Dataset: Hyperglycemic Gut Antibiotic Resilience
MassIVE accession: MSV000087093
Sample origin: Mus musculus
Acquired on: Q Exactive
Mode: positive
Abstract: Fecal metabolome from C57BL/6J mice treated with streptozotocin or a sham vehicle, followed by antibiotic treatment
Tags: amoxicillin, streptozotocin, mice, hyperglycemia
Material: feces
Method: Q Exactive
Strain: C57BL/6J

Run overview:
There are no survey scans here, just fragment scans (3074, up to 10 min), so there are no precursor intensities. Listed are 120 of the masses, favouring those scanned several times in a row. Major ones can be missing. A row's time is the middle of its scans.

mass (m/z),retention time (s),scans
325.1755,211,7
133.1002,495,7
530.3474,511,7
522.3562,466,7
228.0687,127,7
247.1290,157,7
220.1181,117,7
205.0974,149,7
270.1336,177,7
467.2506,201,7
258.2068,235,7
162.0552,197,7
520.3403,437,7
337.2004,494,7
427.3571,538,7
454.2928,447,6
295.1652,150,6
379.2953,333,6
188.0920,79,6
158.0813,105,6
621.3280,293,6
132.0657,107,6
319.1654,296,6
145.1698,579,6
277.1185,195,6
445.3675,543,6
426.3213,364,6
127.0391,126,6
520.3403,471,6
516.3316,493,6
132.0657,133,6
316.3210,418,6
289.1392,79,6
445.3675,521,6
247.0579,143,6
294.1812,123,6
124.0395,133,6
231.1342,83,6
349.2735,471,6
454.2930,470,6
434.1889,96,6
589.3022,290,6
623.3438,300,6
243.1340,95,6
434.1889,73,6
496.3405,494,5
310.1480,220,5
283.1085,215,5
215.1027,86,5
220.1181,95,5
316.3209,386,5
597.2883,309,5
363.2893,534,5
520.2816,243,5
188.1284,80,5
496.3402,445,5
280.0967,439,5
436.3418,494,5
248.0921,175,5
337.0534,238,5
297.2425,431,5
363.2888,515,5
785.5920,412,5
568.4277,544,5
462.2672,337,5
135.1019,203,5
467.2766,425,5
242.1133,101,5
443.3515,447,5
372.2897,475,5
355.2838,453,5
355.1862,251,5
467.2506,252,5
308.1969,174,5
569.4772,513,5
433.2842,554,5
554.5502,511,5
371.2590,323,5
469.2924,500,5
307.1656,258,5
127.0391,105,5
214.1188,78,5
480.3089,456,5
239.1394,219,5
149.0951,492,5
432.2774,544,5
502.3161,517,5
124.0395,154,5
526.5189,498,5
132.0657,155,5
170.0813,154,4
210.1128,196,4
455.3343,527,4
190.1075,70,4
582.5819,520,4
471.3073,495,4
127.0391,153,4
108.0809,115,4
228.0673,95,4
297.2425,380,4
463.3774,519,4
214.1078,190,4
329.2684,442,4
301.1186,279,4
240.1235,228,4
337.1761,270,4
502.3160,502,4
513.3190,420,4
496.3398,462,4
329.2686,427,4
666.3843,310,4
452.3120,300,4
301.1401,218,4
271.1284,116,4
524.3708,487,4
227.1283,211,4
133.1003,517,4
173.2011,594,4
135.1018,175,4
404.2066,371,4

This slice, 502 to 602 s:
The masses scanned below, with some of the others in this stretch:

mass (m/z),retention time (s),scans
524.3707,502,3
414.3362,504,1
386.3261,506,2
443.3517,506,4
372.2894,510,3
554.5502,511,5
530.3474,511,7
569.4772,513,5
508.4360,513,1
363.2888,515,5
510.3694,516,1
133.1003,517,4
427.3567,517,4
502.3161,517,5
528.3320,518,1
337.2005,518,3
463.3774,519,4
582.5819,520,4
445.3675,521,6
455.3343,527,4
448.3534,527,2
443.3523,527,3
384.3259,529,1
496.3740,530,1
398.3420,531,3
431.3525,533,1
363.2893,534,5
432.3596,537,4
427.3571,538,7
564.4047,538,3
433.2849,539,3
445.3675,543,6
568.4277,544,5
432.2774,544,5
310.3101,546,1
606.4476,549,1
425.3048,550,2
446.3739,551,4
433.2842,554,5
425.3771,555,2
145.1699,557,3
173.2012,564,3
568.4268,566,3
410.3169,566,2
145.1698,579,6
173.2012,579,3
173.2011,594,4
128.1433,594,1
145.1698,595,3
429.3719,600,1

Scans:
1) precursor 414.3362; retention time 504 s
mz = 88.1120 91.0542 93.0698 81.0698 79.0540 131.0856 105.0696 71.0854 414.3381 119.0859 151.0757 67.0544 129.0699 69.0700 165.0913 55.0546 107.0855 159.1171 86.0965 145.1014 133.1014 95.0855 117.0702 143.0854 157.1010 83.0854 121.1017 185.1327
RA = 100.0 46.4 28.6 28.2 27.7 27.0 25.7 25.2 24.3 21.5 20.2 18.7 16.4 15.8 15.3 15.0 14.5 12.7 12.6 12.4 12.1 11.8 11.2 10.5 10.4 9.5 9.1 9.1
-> Likely formula C27H43NO2 ([M+H]+, ion C27H44NO2+).
Annotated peaks: m/z 414.3381 C27H44NO2+ (precursor); m/z 185.1327 C14H17+; m/z 165.0913 C10H13O2+; m/z 159.1171 C12H15+; m/z 157.1010 C12H13+; m/z 151.0757 C9H11O2+; m/z 145.1014 C11H13+; m/z 143.0854 C11H11+; m/z 133.1014 C10H13+; m/z 131.0856 C10H11+; m/z 129.0699 C10H9+; m/z 121.1017 C9H13+; m/z 119.0859 C9H11+; m/z 117.0702 C9H9+; m/z 107.0855 C8H11+; m/z 105.0696 C8H9+; m/z 95.0855 C7H11+; m/z 93.0698 C7H9+; m/z 91.0542 C7H7+; m/z 88.1120 C5H14N+; m/z 86.0965 C5H12N+; m/z 83.0854 C6H11+; m/z 81.0698 C6H9+; m/z 79.0540 C6H7+; m/z 71.0854 C5H11+; m/z 69.0700 C5H9+; m/z 67.0544 C5H7+; m/z 55.0546 C4H7+

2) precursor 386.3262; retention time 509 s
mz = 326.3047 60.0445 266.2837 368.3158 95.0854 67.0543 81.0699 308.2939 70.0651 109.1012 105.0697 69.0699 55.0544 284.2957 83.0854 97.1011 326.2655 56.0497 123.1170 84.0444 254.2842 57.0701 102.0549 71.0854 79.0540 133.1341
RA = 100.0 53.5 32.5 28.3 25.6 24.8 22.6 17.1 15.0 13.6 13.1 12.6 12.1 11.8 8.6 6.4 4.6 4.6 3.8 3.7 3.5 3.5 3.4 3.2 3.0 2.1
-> Ion formula C22H44NO4+; adduct and structure open. Class: Carboxylic acids and derivatives.
Annotated peaks: m/z 368.3158 C22H42NO3+ (loss of H2O); m/z 326.3047 C20H40NO2+ (loss of C2H4O2); m/z 308.2939 C20H38NO+ (loss of C2H6O3); m/z 284.2957 C18H38NO+; m/z 266.2837 C18H36N+; m/z 109.1012 C8H13+; m/z 105.0697 C8H9+; m/z 97.1011 C7H13+; m/z 95.0854 C7H11+; m/z 83.0854 C6H11+; m/z 81.0699 C6H9+; m/z 70.0651 C4H8N+; m/z 69.0699 C5H9+; m/z 67.0543 C5H7+; m/z 60.0445 C2H6NO+; m/z 56.0497 C3H6N+; m/z 55.0544 C4H7+

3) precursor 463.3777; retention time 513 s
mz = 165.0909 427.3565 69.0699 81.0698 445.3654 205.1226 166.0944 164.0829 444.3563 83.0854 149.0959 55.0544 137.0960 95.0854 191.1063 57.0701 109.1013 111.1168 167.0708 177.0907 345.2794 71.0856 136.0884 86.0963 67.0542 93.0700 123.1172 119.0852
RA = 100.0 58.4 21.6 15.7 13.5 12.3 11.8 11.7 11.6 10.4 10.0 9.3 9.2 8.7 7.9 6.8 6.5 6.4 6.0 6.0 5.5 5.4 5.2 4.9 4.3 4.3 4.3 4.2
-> Ion formula C29H51O4+; adduct and structure open. Class: Prenol lipids.
Annotated peaks: m/z 445.3654 C29H49O3+ (loss of H2O); m/z 427.3565 C29H47O2+ (loss of 2 H2O); m/z 345.2794 C23H37O2+; m/z 205.1226 C13H17O2+; m/z 191.1063 C12H15O2+; m/z 177.0907 C11H13O2+; m/z 167.0708 C9H11O3+; m/z 165.0909 C10H13O2+; m/z 164.0829 C10H12O2+•; m/z 149.0959 C10H13O+; m/z 137.0960 C9H13O+; m/z 123.1172 C9H15+; m/z 119.0852 C9H11+; m/z 111.1168 C8H15+; m/z 109.1013 C8H13+; m/z 95.0854 C7H11+; m/z 93.0700 C7H9+; m/z 83.0854 C6H11+; m/z 81.0698 C6H9+; m/z 71.0856 C5H11+; m/z 69.0699 C5H9+; m/z 67.0542 C5H7+; m/z 57.0701 C4H9+; m/z 55.0544 C4H7+

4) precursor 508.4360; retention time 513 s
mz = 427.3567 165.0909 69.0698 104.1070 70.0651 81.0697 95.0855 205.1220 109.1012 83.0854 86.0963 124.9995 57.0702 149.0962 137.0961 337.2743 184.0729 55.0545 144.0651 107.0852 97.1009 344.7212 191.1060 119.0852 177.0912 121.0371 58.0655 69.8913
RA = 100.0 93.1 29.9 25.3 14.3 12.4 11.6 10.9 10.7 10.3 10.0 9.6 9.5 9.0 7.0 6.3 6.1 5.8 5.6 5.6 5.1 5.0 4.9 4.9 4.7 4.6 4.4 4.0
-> Ion formula C31H58NO4+; adduct and structure open. Class: Prenol lipids.
Annotated peaks: m/z 427.3567 C29H47O2+; m/z 337.2743 C21H37O3+; m/z 205.1220 C13H17O2+; m/z 191.1060 C12H15O2+; m/z 177.0912 C11H13O2+; m/z 165.0909 C10H13O2+; m/z 149.0962 C10H13O+; m/z 137.0961 C9H13O+; m/z 119.0852 C9H11+; m/z 109.1012 C8H13+; m/z 107.0852 C8H11+; m/z 97.1009 C7H13+; m/z 95.0855 C7H11+; m/z 83.0854 C6H11+; m/z 81.0697 C6H9+; m/z 69.0698 C5H9+; m/z 57.0702 C4H9+; m/z 55.0545 C4H7+

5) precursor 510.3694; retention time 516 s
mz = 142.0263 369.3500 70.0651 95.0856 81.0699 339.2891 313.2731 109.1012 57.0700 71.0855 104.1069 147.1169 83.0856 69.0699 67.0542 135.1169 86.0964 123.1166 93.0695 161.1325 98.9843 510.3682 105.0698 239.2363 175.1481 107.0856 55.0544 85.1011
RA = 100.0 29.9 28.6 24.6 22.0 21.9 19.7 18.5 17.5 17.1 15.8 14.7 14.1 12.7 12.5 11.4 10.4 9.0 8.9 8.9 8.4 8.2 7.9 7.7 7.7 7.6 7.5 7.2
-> Ion formula C29H53NO4P+; adduct and structure open. Class: Steroids and steroid derivatives.
Annotated peaks: m/z 510.3682 C29H53NO4P+ (precursor); m/z 369.3500 C27H45+; m/z 239.2363 C16H31O+; m/z 175.1481 C13H19+; m/z 161.1325 C12H17+; m/z 147.1169 C11H15+; m/z 142.0263 C2H9NO4P+; m/z 135.1169 C10H15+; m/z 123.1166 C9H15+; m/z 109.1012 C8H13+; m/z 107.0856 C8H11+; m/z 105.0698 C8H9+; m/z 104.1069 C5H14NO+; m/z 98.9843 H4O4P+; m/z 95.0856 C7H11+; m/z 93.0695 C7H9+; m/z 86.0964 C5H12N+; m/z 85.1011 C6H13+; m/z 83.0856 C6H11+; m/z 81.0699 C6H9+; m/z 71.0855 C5H11+; m/z 70.0651 C4H8N+; m/z 69.0699 C5H9+; m/z 67.0542 C5H7+; m/z 57.0700 C4H9+; m/z 55.0544 C4H7+

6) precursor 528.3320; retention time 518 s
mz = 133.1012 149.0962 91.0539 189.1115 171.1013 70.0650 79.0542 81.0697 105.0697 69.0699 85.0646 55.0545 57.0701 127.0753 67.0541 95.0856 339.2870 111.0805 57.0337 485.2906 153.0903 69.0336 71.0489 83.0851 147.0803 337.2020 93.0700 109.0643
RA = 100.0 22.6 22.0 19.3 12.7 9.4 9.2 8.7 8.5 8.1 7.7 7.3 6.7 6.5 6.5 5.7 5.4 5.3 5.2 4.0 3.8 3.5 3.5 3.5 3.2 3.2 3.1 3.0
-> Best ion formula, uncertain: C31H46NO6+.
Annotated peaks: m/z 189.1115 C9H17O4+; m/z 171.1013 C9H15O3+; m/z 149.0962 C10H13O+; m/z 133.1012 C10H13+; m/z 127.0753 C7H11O2+; m/z 111.0805 C7H11O+; m/z 105.0697 C8H9+; m/z 95.0856 C7H11+; m/z 91.0539 C7H7+; m/z 85.0646 C5H9O+; m/z 81.0697 C6H9+; m/z 79.0542 C6H7+; m/z 69.0699 C5H9+; m/z 67.0541 C5H7+; m/z 57.0701 C4H9+; m/z 57.0337 C3H5O+; m/z 55.0545 C4H7+

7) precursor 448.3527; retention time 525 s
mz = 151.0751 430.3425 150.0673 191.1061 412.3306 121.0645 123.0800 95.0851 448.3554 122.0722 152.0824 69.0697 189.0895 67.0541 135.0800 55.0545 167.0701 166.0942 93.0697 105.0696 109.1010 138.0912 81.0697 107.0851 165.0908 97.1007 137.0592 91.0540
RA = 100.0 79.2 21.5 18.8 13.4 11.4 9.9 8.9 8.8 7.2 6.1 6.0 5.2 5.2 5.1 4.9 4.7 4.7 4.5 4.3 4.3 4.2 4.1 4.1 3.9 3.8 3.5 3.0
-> Level 4: C26H45N3O3 | [M+H]+.
Annotated peaks: m/z 448.3554 C26H46N3O3+ (precursor); m/z 430.3425 C26H44N3O2+ (loss of H2O); m/z 412.3306 C26H42N3O+ (loss of 2 H2O); m/z 191.1061 C12H15O2+; m/z 167.0701 C9H11O3+; m/z 152.0824 C7H10N3O+; m/z 151.0751 C9H11O2+; m/z 150.0673 C9H10O2+•; m/z 138.0912 C8H12NO+; m/z 135.0800 C9H11O+; m/z 123.0800 C8H11O+; m/z 121.0645 C8H9O+; m/z 109.1010 C8H13+; m/z 107.0851 C8H11+; m/z 105.0696 C8H9+; m/z 95.0851 C7H11+; m/z 93.0697 C7H9+; m/z 81.0697 C6H9+; m/z 69.0697 C5H9+; m/z 67.0541 C5H7+; m/z 55.0545 C4H7+

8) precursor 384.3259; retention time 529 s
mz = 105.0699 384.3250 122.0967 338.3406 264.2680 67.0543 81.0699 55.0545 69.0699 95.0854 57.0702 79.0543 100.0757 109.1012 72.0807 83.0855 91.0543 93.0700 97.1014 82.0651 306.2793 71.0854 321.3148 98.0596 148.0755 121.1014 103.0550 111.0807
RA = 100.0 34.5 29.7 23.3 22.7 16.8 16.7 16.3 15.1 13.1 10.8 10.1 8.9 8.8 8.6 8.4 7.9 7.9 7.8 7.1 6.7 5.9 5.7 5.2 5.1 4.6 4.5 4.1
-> C26H41NO, [M+H]+: FA 18:2 amide of phenylethylamine or an isomer (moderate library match). Ambiguous: FA 18:2 amide of phenethylamine fits too. Class: N-acyl amide.
Annotated peaks: m/z 384.3250 C26H42NO+ (precursor); m/z 121.1014 C9H13+; m/z 109.1012 C8H13+; m/z 105.0699 C8H9+; m/z 103.0550 C8H7+; m/z 100.0757 C5H10NO+; m/z 95.0854 C7H11+; m/z 93.0700 C7H9+; m/z 91.0543 C7H7+; m/z 83.0855 C6H11+; m/z 81.0699 C6H9+; m/z 79.0543 C6H7+; m/z 69.0699 C5H9+; m/z 67.0543 C5H7+; m/z 57.0702 C4H9+; m/z 55.0545 C4H7+

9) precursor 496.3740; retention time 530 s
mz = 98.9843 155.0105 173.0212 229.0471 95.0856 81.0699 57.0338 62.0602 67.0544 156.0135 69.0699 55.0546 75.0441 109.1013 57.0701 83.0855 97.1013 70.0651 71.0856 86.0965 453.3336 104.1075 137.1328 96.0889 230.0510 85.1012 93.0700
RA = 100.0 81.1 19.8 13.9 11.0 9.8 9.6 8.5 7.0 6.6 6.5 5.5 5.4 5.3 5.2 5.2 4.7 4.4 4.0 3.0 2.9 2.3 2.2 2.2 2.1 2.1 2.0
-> Ion formula C25H55NO6P+; adduct and structure open. Class: Glycerophospholipids.
Annotated peaks: m/z 173.0212 C3H10O6P+; m/z 155.0105 C3H8O5P+; m/z 109.1013 C8H13+; m/z 98.9843 H4O4P+; m/z 97.1013 C7H13+; m/z 95.0856 C7H11+; m/z 83.0855 C6H11+; m/z 81.0699 C6H9+; m/z 75.0441 C3H7O2+; m/z 71.0856 C5H11+; m/z 70.0651 C4H8N+; m/z 69.0699 C5H9+; m/z 67.0544 C5H7+; m/z 62.0602 C2H8NO+; m/z 57.0701 C4H9+; m/z 57.0338 C3H5O+; m/z 55.0546 C4H7+

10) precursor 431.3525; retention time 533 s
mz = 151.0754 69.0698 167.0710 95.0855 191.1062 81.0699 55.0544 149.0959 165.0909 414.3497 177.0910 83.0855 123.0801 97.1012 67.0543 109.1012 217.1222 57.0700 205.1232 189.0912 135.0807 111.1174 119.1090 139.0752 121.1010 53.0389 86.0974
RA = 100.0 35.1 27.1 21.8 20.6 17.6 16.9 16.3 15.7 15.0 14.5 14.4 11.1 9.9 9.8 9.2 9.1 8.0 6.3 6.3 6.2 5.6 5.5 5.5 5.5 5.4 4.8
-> Ion formula C28H47O3+; adduct and structure open. Class: Prenol lipids.
Annotated peaks: m/z 414.3497 C28H46O2+•; m/z 217.1222 C14H17O2+; m/z 191.1062 C12H15O2+; m/z 189.0912 C12H13O2+; m/z 177.0910 C11H13O2+; m/z 167.0710 C9H11O3+; m/z 165.0909 C10H13O2+; m/z 151.0754 C9H11O2+; m/z 149.0959 C10H13O+; m/z 139.0752 C8H11O2+; m/z 135.0807 C9H11O+; m/z 123.0801 C8H11O+; m/z 121.1010 C9H13+; m/z 111.1174 C8H15+; m/z 109.1012 C8H13+; m/z 97.1012 C7H13+; m/z 95.0855 C7H11+; m/z 83.0855 C6H11+; m/z 81.0699 C6H9+; m/z 69.0698 C5H9+; m/z 67.0543 C5H7+; m/z 57.0700 C4H9+; m/z 55.0544 C4H7+; m/z 53.0389 C4H5+

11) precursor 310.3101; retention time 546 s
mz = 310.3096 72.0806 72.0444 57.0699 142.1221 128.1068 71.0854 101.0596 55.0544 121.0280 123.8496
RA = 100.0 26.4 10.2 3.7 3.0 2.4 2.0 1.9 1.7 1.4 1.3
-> Ion formula C20H40NO+; adduct and structure open. Class: Pyrrolidines.
Annotated peaks: m/z 310.3096 C20H40NO+ (precursor); m/z 142.1221 C8H16NO+; m/z 128.1068 C7H14NO+; m/z 72.0806 C4H10N+; m/z 72.0444 C3H6NO+; m/z 71.0854 C5H11+; m/z 57.0699 C4H9+; m/z 55.0544 C4H7+

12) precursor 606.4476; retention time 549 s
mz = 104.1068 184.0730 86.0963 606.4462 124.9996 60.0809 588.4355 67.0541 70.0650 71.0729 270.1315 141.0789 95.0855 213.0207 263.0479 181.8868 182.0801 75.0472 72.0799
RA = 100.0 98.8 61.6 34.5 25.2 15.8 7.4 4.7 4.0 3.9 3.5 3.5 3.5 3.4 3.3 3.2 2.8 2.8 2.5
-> [M+H]+ of LPC 24:1, C32H64NO7P (rule-based lipid annotation).
Annotated peaks: m/z 606.4462 C32H65NO7P+ (precursor); m/z 588.4355 C32H63NO6P+ (loss of H2O); m/z 184.0730 C5H15NO4P+; m/z 124.9996 C2H6O4P+; m/z 104.1068 C5H14NO+; m/z 86.0963 C5H12N+; m/z 70.0650 C4H8N+; m/z 67.0541 C5H7+; m/z 60.0809 C3H10N+

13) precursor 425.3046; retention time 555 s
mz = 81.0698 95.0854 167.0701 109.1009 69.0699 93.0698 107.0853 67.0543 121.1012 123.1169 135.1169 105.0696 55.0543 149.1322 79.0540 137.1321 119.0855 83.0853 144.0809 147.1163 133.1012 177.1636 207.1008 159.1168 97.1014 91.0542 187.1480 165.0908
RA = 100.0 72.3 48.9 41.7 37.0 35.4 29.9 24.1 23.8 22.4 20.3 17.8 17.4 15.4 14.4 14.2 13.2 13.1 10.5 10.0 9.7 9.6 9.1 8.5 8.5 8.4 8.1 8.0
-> Likely formula C28H40O3 ([M+H]+, ion C28H41O3+). Class: Prenol lipids.
Chance of each structure for C28H40O3 [M+H]+: COC1=CC(=O)C(C)=C(CC=C(C)CCC=C(C)CCC=C(C)CCC=C(C)C)C1=O, p=0.45; COC1=CC(=O)C(CC=C(C)CCC=C(C)CCC=C(C)CCC=C(C)C)=C(C)C1=O (in silico), p=0.03; something else, p=0.52
Annotated peaks: m/z 207.1008 C12H15O3+; m/z 187.1480 C14H19+; m/z 177.1636 C13H21+; m/z 167.0701 C9H11O3+; m/z 165.0908 C10H13O2+; m/z 159.1168 C12H15+; m/z 149.1322 C11H17+; m/z 147.1163 C11H15+; m/z 137.1321 C10H17+; m/z 135.1169 C10H15+; m/z 133.1012 C10H13+; m/z 123.1169 C9H15+; m/z 121.1012 C9H13+; m/z 119.0855 C9H11+; m/z 109.1009 C8H13+; m/z 107.0853 C8H11+; m/z 105.0696 C8H9+; m/z 97.1014 C7H13+; m/z 95.0854 C7H11+; m/z 93.0698 C7H9+; m/z 91.0542 C7H7+; m/z 83.0853 C6H11+; m/z 81.0698 C6H9+; m/z 79.0540 C6H7+; m/z 69.0699 C5H9+; m/z 67.0543 C5H7+; m/z 55.0543 C4H7+

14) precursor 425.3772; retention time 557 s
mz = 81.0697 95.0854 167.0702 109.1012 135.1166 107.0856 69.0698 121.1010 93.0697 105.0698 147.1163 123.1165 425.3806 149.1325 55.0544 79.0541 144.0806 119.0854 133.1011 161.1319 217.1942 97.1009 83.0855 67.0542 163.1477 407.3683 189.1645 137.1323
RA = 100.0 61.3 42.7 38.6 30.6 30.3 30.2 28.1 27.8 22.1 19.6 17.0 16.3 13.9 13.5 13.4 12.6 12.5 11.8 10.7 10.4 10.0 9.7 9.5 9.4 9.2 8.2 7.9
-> Ion formula C30H49O+; adduct and structure open.
Annotated peaks: m/z 425.3806 C30H49O+ (precursor); m/z 407.3683 C30H47+ (loss of H2O); m/z 217.1942 C16H25+; m/z 189.1645 C14H21+; m/z 163.1477 C12H19+; m/z 161.1319 C12H17+; m/z 149.1325 C11H17+; m/z 147.1163 C11H15+; m/z 137.1323 C10H17+; m/z 135.1166 C10H15+; m/z 133.1011 C10H13+; m/z 123.1165 C9H15+; m/z 121.1010 C9H13+; m/z 119.0854 C9H11+; m/z 109.1012 C8H13+; m/z 107.0856 C8H11+; m/z 105.0698 C8H9+; m/z 97.1009 C7H13+; m/z 95.0854 C7H11+; m/z 93.0697 C7H9+; m/z 83.0855 C6H11+; m/z 81.0697 C6H9+; m/z 79.0541 C6H7+; m/z 69.0698 C5H9+; m/z 67.0542 C5H7+; m/z 55.0544 C4H7+

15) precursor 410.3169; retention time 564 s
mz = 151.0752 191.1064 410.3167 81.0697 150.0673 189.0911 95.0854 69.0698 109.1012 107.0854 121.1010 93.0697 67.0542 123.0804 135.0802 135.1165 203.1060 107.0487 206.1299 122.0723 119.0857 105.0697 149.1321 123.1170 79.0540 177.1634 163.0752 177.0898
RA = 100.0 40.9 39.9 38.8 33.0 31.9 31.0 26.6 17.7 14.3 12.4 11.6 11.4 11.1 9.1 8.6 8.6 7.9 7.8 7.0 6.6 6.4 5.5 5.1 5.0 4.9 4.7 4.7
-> The ion is best explained as C28H42O2+.
Annotated peaks: m/z 410.3167 C28H42O2+ (precursor); m/z 203.1060 C13H15O2+; m/z 191.1064 C12H15O2+; m/z 189.0911 C12H13O2+; m/z 177.1634 C13H21+; m/z 163.0752 C10H11O2+; m/z 151.0752 C9H11O2+; m/z 150.0673 C9H10O2+•; m/z 149.1321 C11H17+; m/z 135.1165 C10H15+; m/z 135.0802 C9H11O+; m/z 123.1170 C9H15+; m/z 123.0804 C8H11O+; m/z 121.1010 C9H13+; m/z 119.0857 C9H11+; m/z 109.1012 C8H13+; m/z 107.0854 C8H11+; m/z 107.0487 C7H7O+; m/z 105.0697 C8H9+; m/z 95.0854 C7H11+; m/z 93.0697 C7H9+; m/z 81.0697 C6H9+; m/z 79.0540 C6H7+; m/z 69.0698 C5H9+; m/z 67.0542 C5H7+

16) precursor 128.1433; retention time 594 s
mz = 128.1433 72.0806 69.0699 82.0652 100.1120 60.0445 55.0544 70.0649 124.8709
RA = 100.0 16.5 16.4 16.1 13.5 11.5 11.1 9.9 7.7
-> Ion formula C8H18N+; adduct and structure open.
Annotated peaks: m/z 128.1433 C8H18N+ (precursor); m/z 100.1120 C6H14N+ (loss of C2H4); m/z 72.0806 C4H10N+ (loss of C4H8); m/z 70.0649 C4H8N+ (loss of C4H10); m/z 69.0699 C5H9+ (loss of C3H9N); m/z 55.0544 C4H7+ (loss of C4H11N)

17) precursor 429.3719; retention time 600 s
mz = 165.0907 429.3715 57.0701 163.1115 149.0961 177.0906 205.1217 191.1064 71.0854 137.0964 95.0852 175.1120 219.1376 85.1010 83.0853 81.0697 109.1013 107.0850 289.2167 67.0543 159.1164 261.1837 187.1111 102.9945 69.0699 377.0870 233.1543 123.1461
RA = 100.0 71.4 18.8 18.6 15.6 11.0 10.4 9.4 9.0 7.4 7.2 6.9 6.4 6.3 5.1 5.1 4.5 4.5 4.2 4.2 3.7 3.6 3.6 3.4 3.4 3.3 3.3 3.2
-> Ion formula C29H49O2+; adduct and structure open. Class: Prenol lipids.
Chance of each structure for C29H48O2 [M+H]+: Cc1c(C)c2c(c(C)c1O)CCC(C)(C=CCC(C)CCCC(C)CCCC(C)C)O2, p=0.26; something else, p=0.74
Annotated peaks: m/z 429.3715 C29H49O2+ (precursor); m/z 289.2167 C19H29O2+; m/z 219.1376 C14H19O2+; m/z 205.1217 C13H17O2+; m/z 191.1064 C12H15O2+; m/z 177.0906 C11H13O2+; m/z 175.1120 C12H15O+; m/z 165.0907 C10H13O2+; m/z 163.1115 C11H15O+; m/z 149.0961 C10H13O+; m/z 137.0964 C9H13O+; m/z 109.1013 C8H13+; m/z 107.0850 C8H11+; m/z 95.0852 C7H11+; m/z 85.1010 C6H13+; m/z 83.0853 C6H11+; m/z 81.0697 C6H9+; m/z 71.0854 C5H11+; m/z 67.0543 C5H7+; m/z 57.0701 C4H9+

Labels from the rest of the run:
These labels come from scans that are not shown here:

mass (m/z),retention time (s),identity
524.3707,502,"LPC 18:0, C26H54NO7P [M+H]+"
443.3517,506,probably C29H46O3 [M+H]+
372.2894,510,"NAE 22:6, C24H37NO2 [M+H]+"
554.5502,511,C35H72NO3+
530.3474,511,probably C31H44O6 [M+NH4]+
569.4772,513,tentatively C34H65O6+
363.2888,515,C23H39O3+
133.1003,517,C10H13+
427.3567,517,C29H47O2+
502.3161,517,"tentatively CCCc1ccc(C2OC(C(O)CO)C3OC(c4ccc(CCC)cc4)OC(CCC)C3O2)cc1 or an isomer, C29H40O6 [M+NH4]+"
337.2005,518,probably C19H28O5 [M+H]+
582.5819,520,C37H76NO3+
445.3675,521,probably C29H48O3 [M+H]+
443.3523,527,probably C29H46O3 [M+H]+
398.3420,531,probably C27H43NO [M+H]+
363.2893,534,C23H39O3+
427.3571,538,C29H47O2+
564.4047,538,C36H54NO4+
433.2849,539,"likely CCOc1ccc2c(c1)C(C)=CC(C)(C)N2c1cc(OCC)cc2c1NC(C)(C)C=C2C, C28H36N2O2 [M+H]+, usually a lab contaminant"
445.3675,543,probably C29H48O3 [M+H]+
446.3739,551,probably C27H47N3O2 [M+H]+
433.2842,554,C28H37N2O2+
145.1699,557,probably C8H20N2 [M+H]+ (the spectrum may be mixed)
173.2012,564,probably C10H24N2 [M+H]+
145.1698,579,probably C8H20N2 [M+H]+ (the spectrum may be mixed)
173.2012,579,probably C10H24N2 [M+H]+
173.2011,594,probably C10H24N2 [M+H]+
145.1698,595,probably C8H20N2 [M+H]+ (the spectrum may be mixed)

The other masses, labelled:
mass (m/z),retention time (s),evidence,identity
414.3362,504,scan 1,probably C27H43NO2 [M+H]+
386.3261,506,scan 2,C22H44NO4+
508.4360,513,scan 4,C31H58NO4+
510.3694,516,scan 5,C29H53NO4P+
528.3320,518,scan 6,tentatively C31H46NO6+
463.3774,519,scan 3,C29H51O4+
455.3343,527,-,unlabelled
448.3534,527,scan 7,probably C26H45N3O3 [M+H]+
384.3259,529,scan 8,"tentatively FA 18:2 amide of phenylethylamine or an isomer, C26H41NO [M+H]+"
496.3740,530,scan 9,C25H55NO6P+
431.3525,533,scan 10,C28H47O3+
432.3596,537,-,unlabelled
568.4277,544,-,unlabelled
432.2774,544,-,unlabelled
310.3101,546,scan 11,C20H40NO+
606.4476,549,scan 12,"LPC 24:1, C32H64NO7P [M+H]+"
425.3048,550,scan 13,probably C28H40O3 [M+H]+
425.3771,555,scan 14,C30H49O+
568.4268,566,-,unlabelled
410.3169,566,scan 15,C28H42O2+
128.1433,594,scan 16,C8H18N+
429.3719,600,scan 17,C29H49O2+